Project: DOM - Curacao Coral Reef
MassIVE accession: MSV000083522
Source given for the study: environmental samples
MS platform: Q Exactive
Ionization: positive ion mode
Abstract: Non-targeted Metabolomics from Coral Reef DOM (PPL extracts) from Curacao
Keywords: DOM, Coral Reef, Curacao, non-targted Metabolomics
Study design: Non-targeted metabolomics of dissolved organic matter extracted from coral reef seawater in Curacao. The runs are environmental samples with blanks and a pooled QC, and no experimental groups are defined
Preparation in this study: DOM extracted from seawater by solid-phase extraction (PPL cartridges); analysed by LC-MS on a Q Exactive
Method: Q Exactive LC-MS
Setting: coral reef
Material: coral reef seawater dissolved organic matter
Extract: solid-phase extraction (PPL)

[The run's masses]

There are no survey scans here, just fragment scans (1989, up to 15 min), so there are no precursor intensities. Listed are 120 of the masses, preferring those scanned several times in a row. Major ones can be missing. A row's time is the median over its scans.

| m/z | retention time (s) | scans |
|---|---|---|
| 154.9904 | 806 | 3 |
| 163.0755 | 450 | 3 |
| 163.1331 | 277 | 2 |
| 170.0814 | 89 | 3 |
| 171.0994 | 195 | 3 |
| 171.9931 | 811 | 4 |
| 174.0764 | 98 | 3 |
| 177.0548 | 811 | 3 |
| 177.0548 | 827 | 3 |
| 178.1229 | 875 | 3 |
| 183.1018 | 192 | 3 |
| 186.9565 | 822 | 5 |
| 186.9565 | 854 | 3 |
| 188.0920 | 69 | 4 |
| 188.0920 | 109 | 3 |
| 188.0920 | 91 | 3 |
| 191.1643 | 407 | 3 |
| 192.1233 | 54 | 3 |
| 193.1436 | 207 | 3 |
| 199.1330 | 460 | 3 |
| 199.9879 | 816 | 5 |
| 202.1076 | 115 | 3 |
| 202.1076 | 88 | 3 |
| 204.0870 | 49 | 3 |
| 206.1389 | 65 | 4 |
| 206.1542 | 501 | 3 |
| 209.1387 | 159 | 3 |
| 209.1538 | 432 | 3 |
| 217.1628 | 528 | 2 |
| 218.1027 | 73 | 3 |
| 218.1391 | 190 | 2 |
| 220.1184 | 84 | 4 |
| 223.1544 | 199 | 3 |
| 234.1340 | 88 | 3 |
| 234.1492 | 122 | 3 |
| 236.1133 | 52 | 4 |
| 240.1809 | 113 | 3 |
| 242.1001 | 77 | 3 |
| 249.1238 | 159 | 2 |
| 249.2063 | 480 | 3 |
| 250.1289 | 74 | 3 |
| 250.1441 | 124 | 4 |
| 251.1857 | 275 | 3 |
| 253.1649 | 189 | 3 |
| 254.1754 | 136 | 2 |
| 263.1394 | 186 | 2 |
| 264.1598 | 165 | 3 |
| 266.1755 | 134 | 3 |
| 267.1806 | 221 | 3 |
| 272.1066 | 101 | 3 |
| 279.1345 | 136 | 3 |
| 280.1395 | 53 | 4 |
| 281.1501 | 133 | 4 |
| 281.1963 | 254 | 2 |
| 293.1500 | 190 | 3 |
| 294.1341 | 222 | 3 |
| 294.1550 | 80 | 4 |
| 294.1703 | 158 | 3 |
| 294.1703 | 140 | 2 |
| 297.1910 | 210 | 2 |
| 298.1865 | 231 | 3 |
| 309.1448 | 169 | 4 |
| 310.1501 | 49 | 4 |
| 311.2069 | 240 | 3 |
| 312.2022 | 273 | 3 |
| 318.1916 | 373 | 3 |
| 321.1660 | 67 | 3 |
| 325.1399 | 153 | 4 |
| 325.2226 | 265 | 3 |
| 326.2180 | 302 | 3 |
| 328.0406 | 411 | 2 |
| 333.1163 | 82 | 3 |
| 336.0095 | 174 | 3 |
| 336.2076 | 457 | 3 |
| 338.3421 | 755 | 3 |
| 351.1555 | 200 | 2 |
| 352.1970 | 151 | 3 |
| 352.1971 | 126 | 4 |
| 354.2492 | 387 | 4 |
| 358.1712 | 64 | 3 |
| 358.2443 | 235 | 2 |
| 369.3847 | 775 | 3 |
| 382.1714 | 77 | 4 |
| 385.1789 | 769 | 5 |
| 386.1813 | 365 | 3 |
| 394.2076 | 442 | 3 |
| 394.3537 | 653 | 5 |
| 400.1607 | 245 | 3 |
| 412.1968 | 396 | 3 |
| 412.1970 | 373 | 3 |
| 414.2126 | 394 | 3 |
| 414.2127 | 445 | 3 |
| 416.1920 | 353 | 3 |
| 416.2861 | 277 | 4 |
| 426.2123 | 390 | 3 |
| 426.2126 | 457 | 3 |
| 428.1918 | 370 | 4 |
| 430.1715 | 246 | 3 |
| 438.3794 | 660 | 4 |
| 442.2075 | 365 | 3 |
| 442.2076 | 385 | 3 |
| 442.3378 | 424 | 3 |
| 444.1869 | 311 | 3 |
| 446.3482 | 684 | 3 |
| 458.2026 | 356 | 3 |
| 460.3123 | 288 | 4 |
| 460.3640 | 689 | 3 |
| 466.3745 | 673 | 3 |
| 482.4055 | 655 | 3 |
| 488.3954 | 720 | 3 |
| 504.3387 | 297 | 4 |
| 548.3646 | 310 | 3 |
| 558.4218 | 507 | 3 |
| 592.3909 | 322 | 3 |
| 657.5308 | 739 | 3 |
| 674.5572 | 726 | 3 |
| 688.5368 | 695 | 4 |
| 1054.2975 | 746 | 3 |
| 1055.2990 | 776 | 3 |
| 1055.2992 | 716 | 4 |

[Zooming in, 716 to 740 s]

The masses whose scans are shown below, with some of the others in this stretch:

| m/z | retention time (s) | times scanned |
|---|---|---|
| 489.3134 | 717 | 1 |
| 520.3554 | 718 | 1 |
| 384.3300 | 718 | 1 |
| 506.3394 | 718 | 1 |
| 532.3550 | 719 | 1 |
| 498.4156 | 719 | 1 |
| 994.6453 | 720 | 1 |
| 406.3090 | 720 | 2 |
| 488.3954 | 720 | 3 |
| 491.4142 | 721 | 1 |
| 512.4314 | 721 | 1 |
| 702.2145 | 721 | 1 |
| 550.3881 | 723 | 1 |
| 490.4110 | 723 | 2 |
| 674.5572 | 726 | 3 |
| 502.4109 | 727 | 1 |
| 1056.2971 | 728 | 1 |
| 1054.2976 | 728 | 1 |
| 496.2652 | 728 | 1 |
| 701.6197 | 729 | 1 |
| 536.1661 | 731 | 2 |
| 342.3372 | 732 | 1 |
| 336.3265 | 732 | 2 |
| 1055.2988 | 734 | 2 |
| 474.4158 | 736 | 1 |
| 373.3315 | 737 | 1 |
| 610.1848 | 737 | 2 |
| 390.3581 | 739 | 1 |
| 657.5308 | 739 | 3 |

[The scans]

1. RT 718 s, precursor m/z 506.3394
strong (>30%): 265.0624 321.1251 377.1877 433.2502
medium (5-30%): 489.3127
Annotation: Tentatively bis(2,4-ditert-butylphenyl) methyl phosphate, COP(=O)(Oc1ccc(C(C)(C)C)cc1C(C)(C)C)Oc1ccc(C(C)(C)C)cc1C(C)(C)C (C29H45O4P, [M+NH4]+).
Structure candidates for C29H45O4P [M+NH4]+, most likely first: bis(2,4-ditert-butylphenyl) methyl phosphate, COP(=O)(Oc1ccc(C(C)(C)C)cc1C(C)(C)C)Oc1ccc(C(C)(C)C)cc1C(C)(C)C 0.64; none of these 0.36
Peak formulas, by exact mass: 265.0624 = C13H14O4P+; 321.1251 = C17H22O4P+ loss of C12H27N; 377.1877 = C21H30O4P+ loss of C8H19N; 433.2502 = C25H38O4P+ loss of C4H11N; 489.3127 = C29H46O4P+ loss of NH3

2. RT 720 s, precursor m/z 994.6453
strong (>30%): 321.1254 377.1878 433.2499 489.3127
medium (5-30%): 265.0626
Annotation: Elutes with scan 1, and the two masses fit one molecule, C29H45O4P, as [M+NH4]+ there and [2M+NH4]+ here. Tentatively bis(2,4-ditert-butylphenyl) methyl phosphate, COP(=O)(Oc1ccc(C(C)(C)C)cc1C(C)(C)C)Oc1ccc(C(C)(C)C)cc1C(C)(C)C (C29H45O4P, [2M+NH4]+). This ion alone may not settle the call.
Peak formulas, by exact mass: 265.0626 = C13H14O4P+; 321.1254 = C17H22O4P+; 377.1878 = C21H30O4P+; 433.2499 = C25H38O4P+; 489.3127 = C29H46O4P+

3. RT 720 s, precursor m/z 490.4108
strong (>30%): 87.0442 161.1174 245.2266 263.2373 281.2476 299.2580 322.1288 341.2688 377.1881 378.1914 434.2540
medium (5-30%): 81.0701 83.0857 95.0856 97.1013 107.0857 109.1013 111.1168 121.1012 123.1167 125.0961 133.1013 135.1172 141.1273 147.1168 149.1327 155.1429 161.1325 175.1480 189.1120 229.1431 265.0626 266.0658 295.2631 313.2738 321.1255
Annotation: C27H56NO6+; most likely C27H52O6 as [M+NH4]+. No structure assigned. This scan alone may not settle the call.
Peak formulas, by exact mass: 81.0701 = C6H9+; 83.0857 = C6H11+; 87.0442 = C4H7O2+; 95.0856 = C7H11+; 97.1013 = C7H13+; 107.0857 = C8H11+; 109.1013 = C8H13+; 111.1168 = C8H15+; 121.1012 = C9H13+; 123.1167 = C9H15+; 125.0961 = C8H13O+; 133.1013 = C10H13+; 135.1172 = C10H15+; 141.1273 = C9H17O+; 147.1168 = C11H15+; 149.1327 = C11H17+; 155.1429 = C10H19O+; 161.1174 = C8H17O3+; 161.1325 = C12H17+; 175.1480 = C13H19+; 189.1120 = C9H17O4+; 229.1431 = C12H21O4+; 245.2266 = C18H29+; 263.2373 = C18H31O+; 299.2580 = C18H35O3+ loss of C9H21NO3; 313.2738 = C19H37O3+ loss of C8H19NO3

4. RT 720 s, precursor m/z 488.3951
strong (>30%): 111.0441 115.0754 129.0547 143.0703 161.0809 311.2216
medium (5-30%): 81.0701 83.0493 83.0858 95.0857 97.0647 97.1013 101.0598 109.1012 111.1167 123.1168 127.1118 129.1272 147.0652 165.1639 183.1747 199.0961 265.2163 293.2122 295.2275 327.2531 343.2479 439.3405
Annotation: C27H54NO6+; most likely C27H50O6 as [M+NH4]+. No structure assigned.
Peak formulas, by exact mass: 81.0701 = C6H9+; 83.0493 = C5H7O+; 83.0858 = C6H11+; 95.0857 = C7H11+; 97.0647 = C6H9O+; 97.1013 = C7H13+; 101.0598 = C5H9O2+; 109.1012 = C8H13+; 111.0441 = C6H7O2+; 111.1167 = C8H15+; 115.0754 = C6H11O2+; 123.1168 = C9H15+; 127.1118 = C8H15O+; 129.0547 = C6H9O3+; 129.1272 = C8H17O+; 143.0703 = C7H11O3+; 147.0652 = C6H11O4+; 161.0809 = C7H13O4+; 165.1639 = C12H21+; 183.1747 = C12H23O+; 199.0961 = C10H15O4+; 265.2163 = C17H29O2+; 327.2531 = C19H35O4+ loss of C8H19NO2; 343.2479 = C19H35O5+ loss of C8H19NO

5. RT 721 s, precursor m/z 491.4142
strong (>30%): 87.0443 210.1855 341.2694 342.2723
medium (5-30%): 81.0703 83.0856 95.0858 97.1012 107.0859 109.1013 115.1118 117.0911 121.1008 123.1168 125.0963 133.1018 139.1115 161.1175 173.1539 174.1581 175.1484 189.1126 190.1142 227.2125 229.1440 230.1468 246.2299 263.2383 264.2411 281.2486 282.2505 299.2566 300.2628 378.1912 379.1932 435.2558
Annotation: Best ion formula, uncertain: C27H56NO6+. The selected precursor is its M+1 isotope peak.

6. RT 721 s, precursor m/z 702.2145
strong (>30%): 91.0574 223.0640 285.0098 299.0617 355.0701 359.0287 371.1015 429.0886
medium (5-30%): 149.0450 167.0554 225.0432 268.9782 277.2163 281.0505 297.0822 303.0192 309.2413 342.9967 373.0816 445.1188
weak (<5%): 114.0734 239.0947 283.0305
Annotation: Likely siloxane background ion.

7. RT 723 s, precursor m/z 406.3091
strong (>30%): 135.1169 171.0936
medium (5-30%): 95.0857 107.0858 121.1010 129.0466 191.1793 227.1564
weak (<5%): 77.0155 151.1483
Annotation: Tentative formulas, best first: C21H45NO4P+, score 0.25. Fragments with one fitting formula: 135.1169 C10H15+, 121.1010 C9H13+, 107.0858 C8H11+, 95.0857 C7H11+.

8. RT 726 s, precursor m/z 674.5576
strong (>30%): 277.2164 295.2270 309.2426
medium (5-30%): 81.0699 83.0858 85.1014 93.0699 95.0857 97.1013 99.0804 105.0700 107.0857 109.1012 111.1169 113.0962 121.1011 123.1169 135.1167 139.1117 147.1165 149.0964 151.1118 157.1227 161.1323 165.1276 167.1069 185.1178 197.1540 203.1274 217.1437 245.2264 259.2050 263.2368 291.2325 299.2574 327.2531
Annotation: Ion formula C38H76NO8+; adduct and structure open.
Peak formulas, by exact mass: 81.0699 = C6H9+; 83.0858 = C6H11+; 85.1014 = C6H13+; 93.0699 = C7H9+; 95.0857 = C7H11+; 97.1013 = C7H13+; 99.0804 = C6H11O+; 105.0700 = C8H9+; 107.0857 = C8H11+; 109.1012 = C8H13+; 111.1169 = C8H15+; 113.0962 = C7H13O+; 121.1011 = C9H13+; 123.1169 = C9H15+; 135.1167 = C10H15+; 139.1117 = C9H15O+; 147.1165 = C11H15+; 149.0964 = C10H13O+; 151.1118 = C10H15O+; 157.1227 = C9H17O2+; 161.1323 = C12H17+; 165.1276 = C11H17O+; 167.1069 = C10H15O2+; 185.1178 = C10H17O3+; 197.1540 = C12H21O2+; 203.1274 = C10H19O4+; 217.1437 = C11H21O4+; 245.2264 = C18H29+; 259.2050 = C18H27O+; 263.2368 = C18H31O+; 277.2164 = C18H29O2+; 291.2325 = C19H31O2+; 295.2270 = C18H31O3+; 299.2574 = C18H35O3+; 309.2426 = C19H33O3+; 327.2531 = C19H35O4+

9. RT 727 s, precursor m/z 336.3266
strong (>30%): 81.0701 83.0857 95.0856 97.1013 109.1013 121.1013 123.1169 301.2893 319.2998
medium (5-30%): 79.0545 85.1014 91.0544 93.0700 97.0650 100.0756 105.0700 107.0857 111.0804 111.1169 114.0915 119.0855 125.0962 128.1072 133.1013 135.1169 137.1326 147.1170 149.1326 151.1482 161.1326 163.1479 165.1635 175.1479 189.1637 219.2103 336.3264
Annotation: Ion formula C22H42NO+; adduct and structure open.
Peak formulas, by exact mass: 79.0545 = C6H7+; 81.0701 = C6H9+; 83.0857 = C6H11+; 85.1014 = C6H13+; 91.0544 = C7H7+; 93.0700 = C7H9+; 95.0856 = C7H11+; 97.0650 = C6H9O+; 97.1013 = C7H13+; 100.0756 = C5H10NO+; 105.0700 = C8H9+; 107.0857 = C8H11+; 109.1013 = C8H13+; 111.0804 = C7H11O+; 111.1169 = C8H15+; 114.0915 = C6H12NO+; 119.0855 = C9H11+; 121.1013 = C9H13+; 123.1169 = C9H15+; 125.0962 = C8H13O+; 128.1072 = C7H14NO+; 133.1013 = C10H13+; 135.1169 = C10H15+; 137.1326 = C10H17+ loss of C12H25NO; 147.1170 = C11H15+; 149.1326 = C11H17+ loss of C11H25NO; 151.1482 = C11H19+ loss of C11H23NO; 161.1326 = C12H17+; 163.1479 = C12H19+ loss of C10H23NO; 165.1635 = C12H21+ loss of C10H21NO; 175.1479 = C13H19+; 219.2103 = C16H27+ loss of C6H15NO; 301.2893 = C22H37+ loss of H2O + NH3; 319.2998 = C22H39O+ loss of NH3; 336.3264 = C22H42NO+ precursor

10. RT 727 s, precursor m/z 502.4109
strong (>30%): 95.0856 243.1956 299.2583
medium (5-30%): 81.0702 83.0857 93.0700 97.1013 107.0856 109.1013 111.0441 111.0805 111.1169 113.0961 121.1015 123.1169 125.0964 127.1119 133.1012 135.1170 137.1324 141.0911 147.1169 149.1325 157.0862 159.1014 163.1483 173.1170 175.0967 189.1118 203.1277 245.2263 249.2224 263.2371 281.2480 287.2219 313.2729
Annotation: Ion formula C28H56NO6+; adduct and structure open.
Peak formulas, by exact mass: 81.0702 = C6H9+; 83.0857 = C6H11+; 93.0700 = C7H9+; 95.0856 = C7H11+; 97.1013 = C7H13+; 107.0856 = C8H11+; 109.1013 = C8H13+; 111.0441 = C6H7O2+; 111.0805 = C7H11O+; 111.1169 = C8H15+; 113.0961 = C7H13O+; 121.1015 = C9H13+; 123.1169 = C9H15+; 125.0964 = C8H13O+; 127.1119 = C8H15O+; 133.1012 = C10H13+; 135.1170 = C10H15+; 137.1324 = C10H17+; 141.0911 = C8H13O2+; 147.1169 = C11H15+; 149.1325 = C11H17+; 157.0862 = C8H13O3+; 159.1014 = C8H15O3+; 163.1483 = C12H19+; 173.1170 = C9H17O3+; 175.0967 = C8H15O4+; 189.1118 = C9H17O4+; 203.1277 = C10H19O4+; 243.1956 = C14H27O3+; 245.2263 = C18H29+; 249.2224 = C17H29O+; 263.2371 = C18H31O+; 281.2480 = C18H33O2+; 287.2219 = C16H31O4+; 299.2583 = C18H35O3+

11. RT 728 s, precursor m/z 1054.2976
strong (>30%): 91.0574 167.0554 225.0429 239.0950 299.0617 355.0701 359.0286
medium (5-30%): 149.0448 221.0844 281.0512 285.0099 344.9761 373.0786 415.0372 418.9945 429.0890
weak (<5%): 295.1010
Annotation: Likely siloxane background ion.

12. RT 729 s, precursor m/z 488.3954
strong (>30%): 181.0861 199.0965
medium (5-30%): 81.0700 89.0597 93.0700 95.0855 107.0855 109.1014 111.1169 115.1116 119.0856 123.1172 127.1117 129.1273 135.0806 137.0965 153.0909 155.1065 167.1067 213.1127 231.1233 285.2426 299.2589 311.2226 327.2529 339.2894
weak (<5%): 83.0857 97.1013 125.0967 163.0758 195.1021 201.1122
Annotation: C27H54NO6+; most likely C27H50O6 as [M+NH4]+. No structure assigned.
Peak formulas, by exact mass: 81.0700 = C6H9+; 83.0857 = C6H11+; 93.0700 = C7H9+; 95.0855 = C7H11+; 97.1013 = C7H13+; 107.0855 = C8H11+; 109.1014 = C8H13+; 111.1169 = C8H15+; 115.1116 = C7H15O+; 119.0856 = C9H11+; 123.1172 = C9H15+; 125.0967 = C8H13O+; 127.1117 = C8H15O+; 129.1273 = C8H17O+; 135.0806 = C9H11O+; 137.0965 = C9H13O+; 153.0909 = C9H13O2+; 155.1065 = C9H15O2+; 163.0758 = C10H11O2+; 167.1067 = C10H15O2+; 181.0861 = C10H13O3+; 195.1021 = C11H15O3+; 199.0965 = C10H15O4+; 201.1122 = C10H17O4+; 213.1127 = C11H17O4+; 231.1233 = C11H19O5+; 285.2426 = C17H33O3+; 299.2589 = C18H35O3+ loss of C9H19NO3; 327.2529 = C19H35O4+ loss of C8H19NO2; 339.2894 = C21H39O3+ loss of C6H15NO3

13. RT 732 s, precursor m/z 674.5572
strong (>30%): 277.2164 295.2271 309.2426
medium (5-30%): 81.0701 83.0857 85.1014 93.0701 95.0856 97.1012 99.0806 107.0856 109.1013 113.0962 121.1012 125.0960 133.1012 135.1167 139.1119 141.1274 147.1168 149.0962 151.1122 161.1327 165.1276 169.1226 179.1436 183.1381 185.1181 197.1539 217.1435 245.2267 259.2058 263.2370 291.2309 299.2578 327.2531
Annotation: Ion formula C38H76NO8+; adduct and structure open.
Peak formulas, by exact mass: 81.0701 = C6H9+; 83.0857 = C6H11+; 85.1014 = C6H13+; 93.0701 = C7H9+; 95.0856 = C7H11+; 97.1012 = C7H13+; 99.0806 = C6H11O+; 107.0856 = C8H11+; 109.1013 = C8H13+; 113.0962 = C7H13O+; 121.1012 = C9H13+; 125.0960 = C8H13O+; 133.1012 = C10H13+; 135.1167 = C10H15+; 139.1119 = C9H15O+; 141.1274 = C9H17O+; 147.1168 = C11H15+; 149.0962 = C10H13O+; 151.1122 = C10H15O+; 161.1327 = C12H17+; 165.1276 = C11H17O+; 169.1226 = C10H17O2+; 179.1436 = C12H19O+; 183.1381 = C11H19O2+; 185.1181 = C10H17O3+; 197.1539 = C12H21O2+; 217.1435 = C11H21O4+; 245.2267 = C18H29+; 259.2058 = C18H27O+; 263.2370 = C18H31O+; 277.2164 = C18H29O2+; 295.2271 = C18H31O3+; 299.2578 = C18H35O3+; 309.2426 = C19H33O3+; 327.2531 = C19H35O4+

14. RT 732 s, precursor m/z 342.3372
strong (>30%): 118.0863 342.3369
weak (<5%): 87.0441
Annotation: Ion formula C21H44NO2+; adduct and structure open.
Peak formulas, by exact mass: 87.0441 = C4H7O2+; 118.0863 = C5H12NO2+; 342.3369 = C21H44NO2+ precursor

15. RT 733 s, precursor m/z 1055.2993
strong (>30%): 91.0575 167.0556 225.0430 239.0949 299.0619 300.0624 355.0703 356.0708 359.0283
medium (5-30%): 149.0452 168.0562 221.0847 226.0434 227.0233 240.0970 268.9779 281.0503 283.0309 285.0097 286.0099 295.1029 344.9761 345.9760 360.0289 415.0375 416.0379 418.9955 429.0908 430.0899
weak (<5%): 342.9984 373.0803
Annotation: Likely siloxane background ion.

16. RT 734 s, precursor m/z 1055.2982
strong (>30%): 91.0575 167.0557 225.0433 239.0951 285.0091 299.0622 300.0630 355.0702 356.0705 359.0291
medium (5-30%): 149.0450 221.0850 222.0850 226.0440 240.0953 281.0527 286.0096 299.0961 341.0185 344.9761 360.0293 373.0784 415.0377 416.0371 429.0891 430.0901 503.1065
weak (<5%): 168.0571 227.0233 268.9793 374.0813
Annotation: Likely siloxane background ion.

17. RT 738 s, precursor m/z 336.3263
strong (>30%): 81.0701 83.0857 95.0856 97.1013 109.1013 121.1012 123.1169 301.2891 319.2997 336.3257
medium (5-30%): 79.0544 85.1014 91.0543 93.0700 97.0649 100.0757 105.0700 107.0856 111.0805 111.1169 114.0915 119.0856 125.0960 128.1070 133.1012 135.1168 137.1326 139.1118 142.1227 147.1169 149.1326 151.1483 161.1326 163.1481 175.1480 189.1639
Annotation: C22H42NO+; most likely C22H41NO as [M+H]+. No structure assigned.
Peak formulas, by exact mass: 79.0544 = C6H7+; 81.0701 = C6H9+; 83.0857 = C6H11+; 85.1014 = C6H13+; 91.0543 = C7H7+; 93.0700 = C7H9+; 95.0856 = C7H11+; 97.0649 = C6H9O+; 97.1013 = C7H13+; 100.0757 = C5H10NO+; 105.0700 = C8H9+; 107.0856 = C8H11+; 109.1013 = C8H13+; 111.0805 = C7H11O+; 111.1169 = C8H15+; 114.0915 = C6H12NO+; 119.0856 = C9H11+; 121.1012 = C9H13+; 123.1169 = C9H15+; 125.0960 = C8H13O+; 128.1070 = C7H14NO+; 133.1012 = C10H13+; 135.1168 = C10H15+; 137.1326 = C10H17+ loss of C12H25NO; 139.1118 = C9H15O+ loss of C13H27N; 142.1227 = C8H16NO+ loss of C14H26; 147.1169 = C11H15+; 149.1326 = C11H17+ loss of C11H25NO; 151.1483 = C11H19+ loss of C11H23NO; 161.1326 = C12H17+; 163.1481 = C12H19+ loss of C10H23NO; 175.1480 = C13H19+; 301.2891 = C22H37+ loss of H2O + NH3; 319.2997 = C22H39O+ loss of NH3; 336.3257 = C22H42NO+ precursor

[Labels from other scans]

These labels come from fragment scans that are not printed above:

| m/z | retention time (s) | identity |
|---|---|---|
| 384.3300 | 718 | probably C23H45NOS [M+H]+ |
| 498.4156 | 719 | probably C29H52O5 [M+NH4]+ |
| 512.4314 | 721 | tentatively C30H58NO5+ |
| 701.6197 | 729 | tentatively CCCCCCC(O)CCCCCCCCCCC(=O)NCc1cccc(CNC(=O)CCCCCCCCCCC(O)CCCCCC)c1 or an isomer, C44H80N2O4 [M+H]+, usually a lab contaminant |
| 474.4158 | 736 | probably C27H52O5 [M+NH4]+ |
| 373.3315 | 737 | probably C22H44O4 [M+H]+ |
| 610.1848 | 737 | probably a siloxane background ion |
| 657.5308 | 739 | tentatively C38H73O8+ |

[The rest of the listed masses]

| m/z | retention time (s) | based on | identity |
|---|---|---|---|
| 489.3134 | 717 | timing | probably [M+H]+ of the molecule that gives 506.3394 (tentatively bis(2,4-ditert-butylphenyl) methyl phosphate), usually a lab contaminant |
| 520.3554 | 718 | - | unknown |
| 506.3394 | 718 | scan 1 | tentatively bis(2,4-ditert-butylphenyl) methyl phosphate, C29H45O4P [M+NH4]+, usually a lab contaminant |
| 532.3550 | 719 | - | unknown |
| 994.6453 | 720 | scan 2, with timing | probably [2M+NH4]+ of the molecule that gives 506.3394 (tentatively bis(2,4-ditert-butylphenyl) methyl phosphate), usually a lab contaminant |
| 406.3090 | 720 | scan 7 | unknown |
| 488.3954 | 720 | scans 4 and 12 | probably C27H50O6 [M+NH4]+ |
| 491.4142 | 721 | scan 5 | perhaps an isotope peak of C27H56NO6+ |
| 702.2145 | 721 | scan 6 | probably a siloxane background ion |
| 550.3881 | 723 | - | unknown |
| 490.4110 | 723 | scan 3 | probably C27H52O6 [M+NH4]+ |
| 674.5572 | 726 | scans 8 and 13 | C38H76NO8+ |
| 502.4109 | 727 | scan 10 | C28H56NO6+ |
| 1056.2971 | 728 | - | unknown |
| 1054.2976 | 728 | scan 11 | probably a siloxane background ion |
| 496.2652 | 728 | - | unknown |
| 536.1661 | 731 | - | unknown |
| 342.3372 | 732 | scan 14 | C21H44NO2+ |
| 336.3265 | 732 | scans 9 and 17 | probably C22H41NO [M+H]+ |
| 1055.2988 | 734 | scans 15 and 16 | probably a siloxane background ion |
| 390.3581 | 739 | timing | probably [M+NH4]+ of the molecule that gives 373.3315 (C22H44O4) |

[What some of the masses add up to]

- At 718 s, 3 masses probably come from one molecule, tentatively bis(2,4-ditert-butylphenyl) methyl phosphate (C29H45O4P), usually a lab contaminant: 506.3394 [M+NH4]+, 489.3134 [M+H]+ and 994.6453 [2M+NH4]+.
- At 737 s, 2 masses probably come from one molecule, C22H44O4: 373.3315 [M+H]+ and 390.3581 [M+NH4]+.